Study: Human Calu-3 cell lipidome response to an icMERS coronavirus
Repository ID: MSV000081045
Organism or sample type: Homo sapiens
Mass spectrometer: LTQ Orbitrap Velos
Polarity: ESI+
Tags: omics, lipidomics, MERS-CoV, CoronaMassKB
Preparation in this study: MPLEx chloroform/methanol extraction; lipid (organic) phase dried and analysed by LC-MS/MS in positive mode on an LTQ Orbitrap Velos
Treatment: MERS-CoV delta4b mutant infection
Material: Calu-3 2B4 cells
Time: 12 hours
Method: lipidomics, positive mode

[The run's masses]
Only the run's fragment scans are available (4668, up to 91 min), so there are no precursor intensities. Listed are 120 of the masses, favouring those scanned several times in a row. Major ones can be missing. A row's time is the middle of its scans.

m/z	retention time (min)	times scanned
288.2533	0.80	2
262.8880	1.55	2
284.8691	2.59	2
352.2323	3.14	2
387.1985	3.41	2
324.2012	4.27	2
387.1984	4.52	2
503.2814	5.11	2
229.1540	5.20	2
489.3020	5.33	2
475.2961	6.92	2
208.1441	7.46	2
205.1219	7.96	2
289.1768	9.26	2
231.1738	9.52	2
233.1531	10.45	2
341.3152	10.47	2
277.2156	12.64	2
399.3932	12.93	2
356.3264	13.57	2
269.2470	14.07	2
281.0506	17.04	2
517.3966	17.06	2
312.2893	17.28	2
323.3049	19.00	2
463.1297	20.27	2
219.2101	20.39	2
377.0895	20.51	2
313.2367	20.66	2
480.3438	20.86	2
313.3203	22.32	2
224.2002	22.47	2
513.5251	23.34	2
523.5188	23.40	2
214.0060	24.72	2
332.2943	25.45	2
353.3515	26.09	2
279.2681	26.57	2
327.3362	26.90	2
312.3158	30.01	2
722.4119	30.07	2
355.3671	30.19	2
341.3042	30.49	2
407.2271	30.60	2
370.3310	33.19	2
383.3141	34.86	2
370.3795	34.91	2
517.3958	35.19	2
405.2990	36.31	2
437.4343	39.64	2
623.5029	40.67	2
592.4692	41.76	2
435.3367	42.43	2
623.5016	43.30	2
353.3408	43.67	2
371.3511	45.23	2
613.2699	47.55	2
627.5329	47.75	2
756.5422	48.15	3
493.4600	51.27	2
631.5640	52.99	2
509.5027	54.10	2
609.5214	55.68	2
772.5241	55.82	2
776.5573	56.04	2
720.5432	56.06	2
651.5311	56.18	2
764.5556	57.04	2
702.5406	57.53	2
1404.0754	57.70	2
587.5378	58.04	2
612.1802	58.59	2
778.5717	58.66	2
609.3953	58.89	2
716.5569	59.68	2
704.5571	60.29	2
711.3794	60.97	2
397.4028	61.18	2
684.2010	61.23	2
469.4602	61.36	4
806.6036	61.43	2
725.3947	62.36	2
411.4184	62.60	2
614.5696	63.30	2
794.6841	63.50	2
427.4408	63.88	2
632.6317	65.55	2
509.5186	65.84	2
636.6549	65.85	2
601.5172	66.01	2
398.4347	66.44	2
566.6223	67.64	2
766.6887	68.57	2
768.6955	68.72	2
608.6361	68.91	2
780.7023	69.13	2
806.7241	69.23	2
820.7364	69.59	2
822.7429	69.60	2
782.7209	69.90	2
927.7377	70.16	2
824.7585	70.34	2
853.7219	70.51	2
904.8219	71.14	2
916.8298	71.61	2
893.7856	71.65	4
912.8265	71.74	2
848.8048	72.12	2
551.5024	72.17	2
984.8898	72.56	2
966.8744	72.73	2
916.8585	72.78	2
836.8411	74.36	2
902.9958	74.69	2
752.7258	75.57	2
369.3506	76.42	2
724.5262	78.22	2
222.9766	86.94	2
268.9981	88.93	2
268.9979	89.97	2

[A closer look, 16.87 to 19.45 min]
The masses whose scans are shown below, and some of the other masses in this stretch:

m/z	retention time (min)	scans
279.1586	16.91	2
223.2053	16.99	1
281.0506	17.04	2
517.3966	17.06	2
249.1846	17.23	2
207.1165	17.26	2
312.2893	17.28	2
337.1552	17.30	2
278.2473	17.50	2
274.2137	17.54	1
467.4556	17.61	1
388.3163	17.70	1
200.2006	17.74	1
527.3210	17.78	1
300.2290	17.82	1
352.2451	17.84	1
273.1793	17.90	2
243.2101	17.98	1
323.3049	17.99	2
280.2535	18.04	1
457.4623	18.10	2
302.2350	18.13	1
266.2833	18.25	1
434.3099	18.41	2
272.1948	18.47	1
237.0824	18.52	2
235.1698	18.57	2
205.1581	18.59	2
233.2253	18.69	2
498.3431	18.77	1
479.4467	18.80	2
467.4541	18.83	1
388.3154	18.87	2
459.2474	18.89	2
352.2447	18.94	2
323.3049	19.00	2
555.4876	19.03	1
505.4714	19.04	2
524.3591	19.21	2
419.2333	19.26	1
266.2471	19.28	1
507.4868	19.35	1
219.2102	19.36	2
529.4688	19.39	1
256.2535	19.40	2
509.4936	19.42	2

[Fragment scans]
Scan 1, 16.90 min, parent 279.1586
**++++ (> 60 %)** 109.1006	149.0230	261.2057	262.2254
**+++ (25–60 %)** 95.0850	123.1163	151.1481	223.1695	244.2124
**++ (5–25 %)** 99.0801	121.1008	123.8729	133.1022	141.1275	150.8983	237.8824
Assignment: Likely formula C16H22O4 ([M+H]+, ion C16H23O4+). Class: Benzene and substituted derivatives.
Fragment ions: 223.1695 C14H23O2+ (C2O2 lost); 151.1481 C11H19+ (C5H4O4 lost); 149.0230 C8H5O3+ (C8H18O lost); 141.1275 C9H17O+ (C7H6O3 lost); 123.1163 C9H15+ (C7H8O4 lost); 121.1008 C9H13+ (C7H10O4 lost); 109.1006 C8H13+ (C8H10O4 lost); 99.0801 C6H11O+ (C10H12O3 lost); 95.0850 C7H11+ (C9H12O4 lost)

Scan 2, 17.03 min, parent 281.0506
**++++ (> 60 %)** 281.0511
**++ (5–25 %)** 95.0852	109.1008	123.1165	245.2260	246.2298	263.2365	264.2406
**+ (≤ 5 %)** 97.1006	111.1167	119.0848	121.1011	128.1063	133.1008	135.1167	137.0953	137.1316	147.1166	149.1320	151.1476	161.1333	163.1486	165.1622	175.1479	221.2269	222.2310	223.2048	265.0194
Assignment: No formula scored well. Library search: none.

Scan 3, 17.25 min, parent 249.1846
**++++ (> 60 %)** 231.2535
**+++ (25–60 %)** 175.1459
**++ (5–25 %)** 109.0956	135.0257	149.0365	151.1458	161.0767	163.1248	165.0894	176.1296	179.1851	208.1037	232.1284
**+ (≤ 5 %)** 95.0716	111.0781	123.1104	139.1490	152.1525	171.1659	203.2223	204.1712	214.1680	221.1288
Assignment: Composition C16H25O2+; not identified further. A better scan would help confirm this. Some main peaks are unassigned, so the spectrum may be mixed.

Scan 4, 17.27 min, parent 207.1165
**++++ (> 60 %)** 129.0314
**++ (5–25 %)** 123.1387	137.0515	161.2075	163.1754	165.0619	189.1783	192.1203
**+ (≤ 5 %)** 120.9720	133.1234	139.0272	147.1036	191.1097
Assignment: Composition C16H15+; not identified further. A better scan would help confirm this. Some main peaks are unassigned, so the spectrum may be mixed.

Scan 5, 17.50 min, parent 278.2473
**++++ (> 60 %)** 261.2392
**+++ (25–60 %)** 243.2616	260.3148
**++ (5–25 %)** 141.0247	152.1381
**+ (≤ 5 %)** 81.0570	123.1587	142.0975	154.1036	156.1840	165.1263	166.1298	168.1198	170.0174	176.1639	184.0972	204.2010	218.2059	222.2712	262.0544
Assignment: Composition C18H32NO+; not identified further. A better scan would help confirm this. Some main peaks are unassigned, so the spectrum may be mixed.

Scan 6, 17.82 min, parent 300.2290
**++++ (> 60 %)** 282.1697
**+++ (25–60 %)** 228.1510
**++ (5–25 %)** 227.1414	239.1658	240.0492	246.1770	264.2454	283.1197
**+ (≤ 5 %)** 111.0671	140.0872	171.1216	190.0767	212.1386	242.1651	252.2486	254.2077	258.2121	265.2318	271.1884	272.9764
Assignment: Composition C18H31NNaO+; not identified further. This ion alone may not settle the call. Some main peaks are unassigned, so the spectrum may be mixed.

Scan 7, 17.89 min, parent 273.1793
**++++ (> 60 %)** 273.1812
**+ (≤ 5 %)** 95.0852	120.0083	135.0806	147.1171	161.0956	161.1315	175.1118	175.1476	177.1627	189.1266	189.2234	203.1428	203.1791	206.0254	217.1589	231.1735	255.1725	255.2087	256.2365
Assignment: Low-mass fragments fit 95.0852 C7H11+. No formula scored well. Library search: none.

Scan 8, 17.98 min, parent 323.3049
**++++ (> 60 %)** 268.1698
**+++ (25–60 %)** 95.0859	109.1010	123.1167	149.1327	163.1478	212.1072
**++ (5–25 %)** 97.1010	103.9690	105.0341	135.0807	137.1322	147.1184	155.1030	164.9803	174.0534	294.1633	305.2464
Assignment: Tentative composition C20H39N2O+. This ion alone may not settle the call.
Fragment ions: 163.1478 C12H19+ (C8H20N2O lost); 149.1327 C11H17+ (C9H22N2O lost); 137.1322 C10H17+ (C10H22N2O lost); 135.0807 C9H11O+; 123.1167 C9H15+; 109.1010 C8H13+; 105.0341 C7H5O+; 97.1010 C7H13+; 95.0859 C7H11+

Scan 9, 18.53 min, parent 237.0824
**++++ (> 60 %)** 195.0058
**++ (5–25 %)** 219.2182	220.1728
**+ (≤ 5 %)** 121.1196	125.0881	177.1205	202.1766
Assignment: Likely inorganic or metal-containing ion. A better scan would help confirm this.

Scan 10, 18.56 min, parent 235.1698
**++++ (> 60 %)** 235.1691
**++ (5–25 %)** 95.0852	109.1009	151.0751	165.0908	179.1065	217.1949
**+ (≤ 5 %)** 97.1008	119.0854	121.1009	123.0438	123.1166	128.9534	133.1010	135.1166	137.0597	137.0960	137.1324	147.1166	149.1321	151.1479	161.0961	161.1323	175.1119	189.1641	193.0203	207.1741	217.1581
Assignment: Likely formula C15H22O2 ([M+H]+, ion C15H23O2+).
Fragment ions: 235.1691 C15H23O2+ precursor; 217.1581 C15H21O+ (H2O lost); 207.1741 C14H23O+ (CO lost); 189.1641 C14H21+ (CH2O2 lost); 179.1065 C11H15O2+ (C4H8 lost); 175.1119 C12H15O+ (C3H8O lost); 165.0908 C10H13O2+ (C5H10 lost); 161.1323 C12H17+ (C3H6O2 lost); 161.0961 C11H13O+ (C4H10O lost); 151.1479 C11H19+ (C4H4O2 lost); 151.0751 C9H11O2+ (C6H12 lost); 149.1321 C11H17+ (C4H6O2 lost); 147.1166 C11H15+ (C4H8O2 lost); 137.1324 C10H17+ (C5H6O2 lost); 137.0960 C9H13O+ (C6H10O lost); 137.0597 C8H9O2+ (C7H14 lost); 135.1166 C10H15+ (C5H8O2 lost); 133.1010 C10H13+ (C5H10O2 lost); 123.1166 C9H15+ (C6H8O2 lost); 123.0438 C7H7O2+ (C8H16 lost); 121.1009 C9H13+ (C6H10O2 lost); 119.0854 C9H11+ (C6H12O2 lost); 109.1009 C8H13+ (C7H10O2 lost); 97.1008 C7H13+ (C8H10O2 lost); 95.0852 C7H11+ (C8H12O2 lost)

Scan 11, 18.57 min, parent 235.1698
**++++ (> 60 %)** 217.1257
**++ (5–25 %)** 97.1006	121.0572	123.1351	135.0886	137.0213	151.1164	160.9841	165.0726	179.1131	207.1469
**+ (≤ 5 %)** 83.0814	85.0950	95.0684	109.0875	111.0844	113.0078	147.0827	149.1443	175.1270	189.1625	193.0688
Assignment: Tentative composition C15H23O2+. A better scan would help confirm this. Some main peaks are unassigned, so the spectrum may be mixed.

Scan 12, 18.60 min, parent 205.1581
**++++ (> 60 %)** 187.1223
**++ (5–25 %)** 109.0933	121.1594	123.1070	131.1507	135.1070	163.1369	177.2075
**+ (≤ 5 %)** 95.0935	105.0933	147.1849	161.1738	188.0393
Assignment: Composition C14H21O+; not identified further. A better scan would help confirm this. Some main peaks are unassigned, so the spectrum may be mixed.

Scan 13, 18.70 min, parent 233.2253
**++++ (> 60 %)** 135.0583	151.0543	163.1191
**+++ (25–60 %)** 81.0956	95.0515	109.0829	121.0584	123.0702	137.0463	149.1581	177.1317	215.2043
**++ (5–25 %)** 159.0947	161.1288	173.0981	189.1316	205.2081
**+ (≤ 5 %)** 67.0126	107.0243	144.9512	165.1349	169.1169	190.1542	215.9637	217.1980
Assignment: Composition C17H29+; not identified further. A better scan would help confirm this. Some main peaks are unassigned, so the spectrum may be mixed.

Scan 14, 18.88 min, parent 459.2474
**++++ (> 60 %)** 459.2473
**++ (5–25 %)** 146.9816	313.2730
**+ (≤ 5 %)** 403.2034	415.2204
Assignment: [M+Na]+ of C21H41O7P; a weak lead is C=COP(=O)(O)OCC(O)COC(=O)CCCCCCCCCCCCCCC or something close to it. Class: Glycerophospholipids.
Fragment ions: 459.2473 C21H41NaO7P+ precursor; 415.2204 C19H37NaO6P+ (C2H4O lost); 313.2730 C19H37O3+ (C2H4NaO4P lost); 146.9816 C2H5NaO4P+
Chance of each structure for C21H41O7P [M+Na]+: 0.25 C=COP(=O)(O)OCC(O)COC(=O)CCCCCCCCCCCCCCC; 0.10 CCCCCCCCCCCCCCCC(=O)OCC(O)COP1(=O)OCCO1 (in silico); 0.65 something else

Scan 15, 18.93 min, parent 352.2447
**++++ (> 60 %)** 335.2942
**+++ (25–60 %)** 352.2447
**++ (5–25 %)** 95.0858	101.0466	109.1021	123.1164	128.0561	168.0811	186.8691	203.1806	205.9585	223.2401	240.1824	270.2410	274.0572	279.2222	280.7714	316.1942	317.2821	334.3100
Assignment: Low-mass fragments fit 123.1164 C9H15+, 95.0858 C7H11+. No formula scored well. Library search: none.

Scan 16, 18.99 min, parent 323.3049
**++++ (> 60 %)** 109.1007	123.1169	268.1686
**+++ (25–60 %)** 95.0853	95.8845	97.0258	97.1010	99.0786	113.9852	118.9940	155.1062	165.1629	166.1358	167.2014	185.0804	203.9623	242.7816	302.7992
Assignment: Tentative composition C20H39N2O+.

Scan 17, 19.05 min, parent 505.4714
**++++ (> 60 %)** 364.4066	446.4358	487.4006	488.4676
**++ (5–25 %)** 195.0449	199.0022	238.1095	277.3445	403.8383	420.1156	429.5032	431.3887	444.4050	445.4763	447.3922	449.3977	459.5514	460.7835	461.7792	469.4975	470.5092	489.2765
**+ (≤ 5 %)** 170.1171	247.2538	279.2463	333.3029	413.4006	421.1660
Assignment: Formula candidates: C32H61N2O2+, score 0.69. The first would be C32H60N2O2 as [M+H]+. Assuming C32H61N2O2+: assigned product ions: 447.3922 C28H51N2O2+, 446.4358 C30H56NO+, 431.3887 C29H51O2+. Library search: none.

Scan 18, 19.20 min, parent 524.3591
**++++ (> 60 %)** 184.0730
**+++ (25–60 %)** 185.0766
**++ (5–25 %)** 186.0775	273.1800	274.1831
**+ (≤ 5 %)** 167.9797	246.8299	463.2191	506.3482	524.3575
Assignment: Tentative composition C26H53NO7P+. The selected precursor is its M+2 isotope peak.

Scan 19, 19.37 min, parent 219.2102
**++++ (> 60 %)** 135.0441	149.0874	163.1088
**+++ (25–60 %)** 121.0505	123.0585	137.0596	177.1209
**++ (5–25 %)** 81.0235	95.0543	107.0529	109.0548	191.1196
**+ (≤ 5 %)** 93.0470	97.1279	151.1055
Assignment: Composition C16H27+; not identified further. A better scan would help confirm this. Some main peaks are unassigned, so the spectrum may be mixed.

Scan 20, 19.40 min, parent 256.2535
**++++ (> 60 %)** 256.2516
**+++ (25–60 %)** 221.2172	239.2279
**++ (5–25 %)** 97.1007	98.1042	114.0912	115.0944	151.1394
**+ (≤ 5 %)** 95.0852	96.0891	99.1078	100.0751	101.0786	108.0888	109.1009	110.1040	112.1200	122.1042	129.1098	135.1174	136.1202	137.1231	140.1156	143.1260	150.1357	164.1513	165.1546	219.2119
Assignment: Mass differences fit NH3 to 239.2279, H2O + NH3 to 221.2172. No formula scored well. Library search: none.

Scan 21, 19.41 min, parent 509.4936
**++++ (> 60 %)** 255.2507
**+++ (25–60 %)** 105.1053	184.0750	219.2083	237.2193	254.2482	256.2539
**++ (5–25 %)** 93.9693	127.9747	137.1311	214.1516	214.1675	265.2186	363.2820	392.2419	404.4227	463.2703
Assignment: Tentative composition C32H63N2O2+. The selected precursor is its M+2 isotope peak.

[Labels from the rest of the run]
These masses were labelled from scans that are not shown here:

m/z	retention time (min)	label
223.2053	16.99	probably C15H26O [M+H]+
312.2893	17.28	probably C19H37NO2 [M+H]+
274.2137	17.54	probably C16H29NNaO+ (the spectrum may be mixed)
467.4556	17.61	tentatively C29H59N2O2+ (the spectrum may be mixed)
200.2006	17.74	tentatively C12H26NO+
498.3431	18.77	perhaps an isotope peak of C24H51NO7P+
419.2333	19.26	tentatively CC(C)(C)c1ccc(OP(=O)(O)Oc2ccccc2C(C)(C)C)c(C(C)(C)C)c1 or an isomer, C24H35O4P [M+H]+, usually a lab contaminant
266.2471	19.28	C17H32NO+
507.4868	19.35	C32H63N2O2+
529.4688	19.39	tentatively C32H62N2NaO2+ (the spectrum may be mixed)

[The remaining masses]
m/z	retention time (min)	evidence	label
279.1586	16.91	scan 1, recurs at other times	probably C16H22O4 [M+H]+ (perhaps background, or a peak's tail)
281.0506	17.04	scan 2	unassigned
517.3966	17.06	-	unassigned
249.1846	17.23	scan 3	probably C16H25O2+ (the spectrum may be mixed)
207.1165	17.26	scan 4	probably C16H15+ (the spectrum may be mixed)
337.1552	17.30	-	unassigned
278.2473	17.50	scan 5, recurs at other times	probably C18H32NO+ (the spectrum may be mixed) (perhaps background, or a peak's tail)
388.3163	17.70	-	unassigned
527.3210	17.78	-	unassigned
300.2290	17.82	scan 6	probably C18H31NNaO+ (the spectrum may be mixed)
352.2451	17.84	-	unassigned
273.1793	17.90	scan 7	unassigned
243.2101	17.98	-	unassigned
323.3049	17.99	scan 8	tentatively C20H39N2O+
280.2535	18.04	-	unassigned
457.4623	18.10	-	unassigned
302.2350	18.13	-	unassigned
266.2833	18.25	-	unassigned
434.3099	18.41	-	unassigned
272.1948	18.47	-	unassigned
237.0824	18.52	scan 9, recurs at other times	probably an inorganic or metal-containing ion (perhaps background, or a peak's tail)
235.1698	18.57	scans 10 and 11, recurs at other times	probably C15H22O2 [M+H]+ (perhaps background, or a peak's tail)
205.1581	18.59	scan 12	probably C14H21O+ (the spectrum may be mixed)
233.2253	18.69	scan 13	probably C17H29+ (the spectrum may be mixed)
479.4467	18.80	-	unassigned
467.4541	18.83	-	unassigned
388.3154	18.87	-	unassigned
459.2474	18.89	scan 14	tentatively C=COP(=O)(O)OCC(O)COC(=O)CCCCCCCCCCCCCCC or an isomer, C21H41O7P [M+Na]+
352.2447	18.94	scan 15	unassigned
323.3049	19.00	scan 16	tentatively C20H39N2O+
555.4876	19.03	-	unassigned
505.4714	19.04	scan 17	unassigned
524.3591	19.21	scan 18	perhaps an isotope peak of C26H53NO7P+
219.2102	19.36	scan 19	probably C16H27+ (the spectrum may be mixed)
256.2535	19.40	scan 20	unassigned
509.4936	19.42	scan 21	perhaps an isotope peak of C32H63N2O2+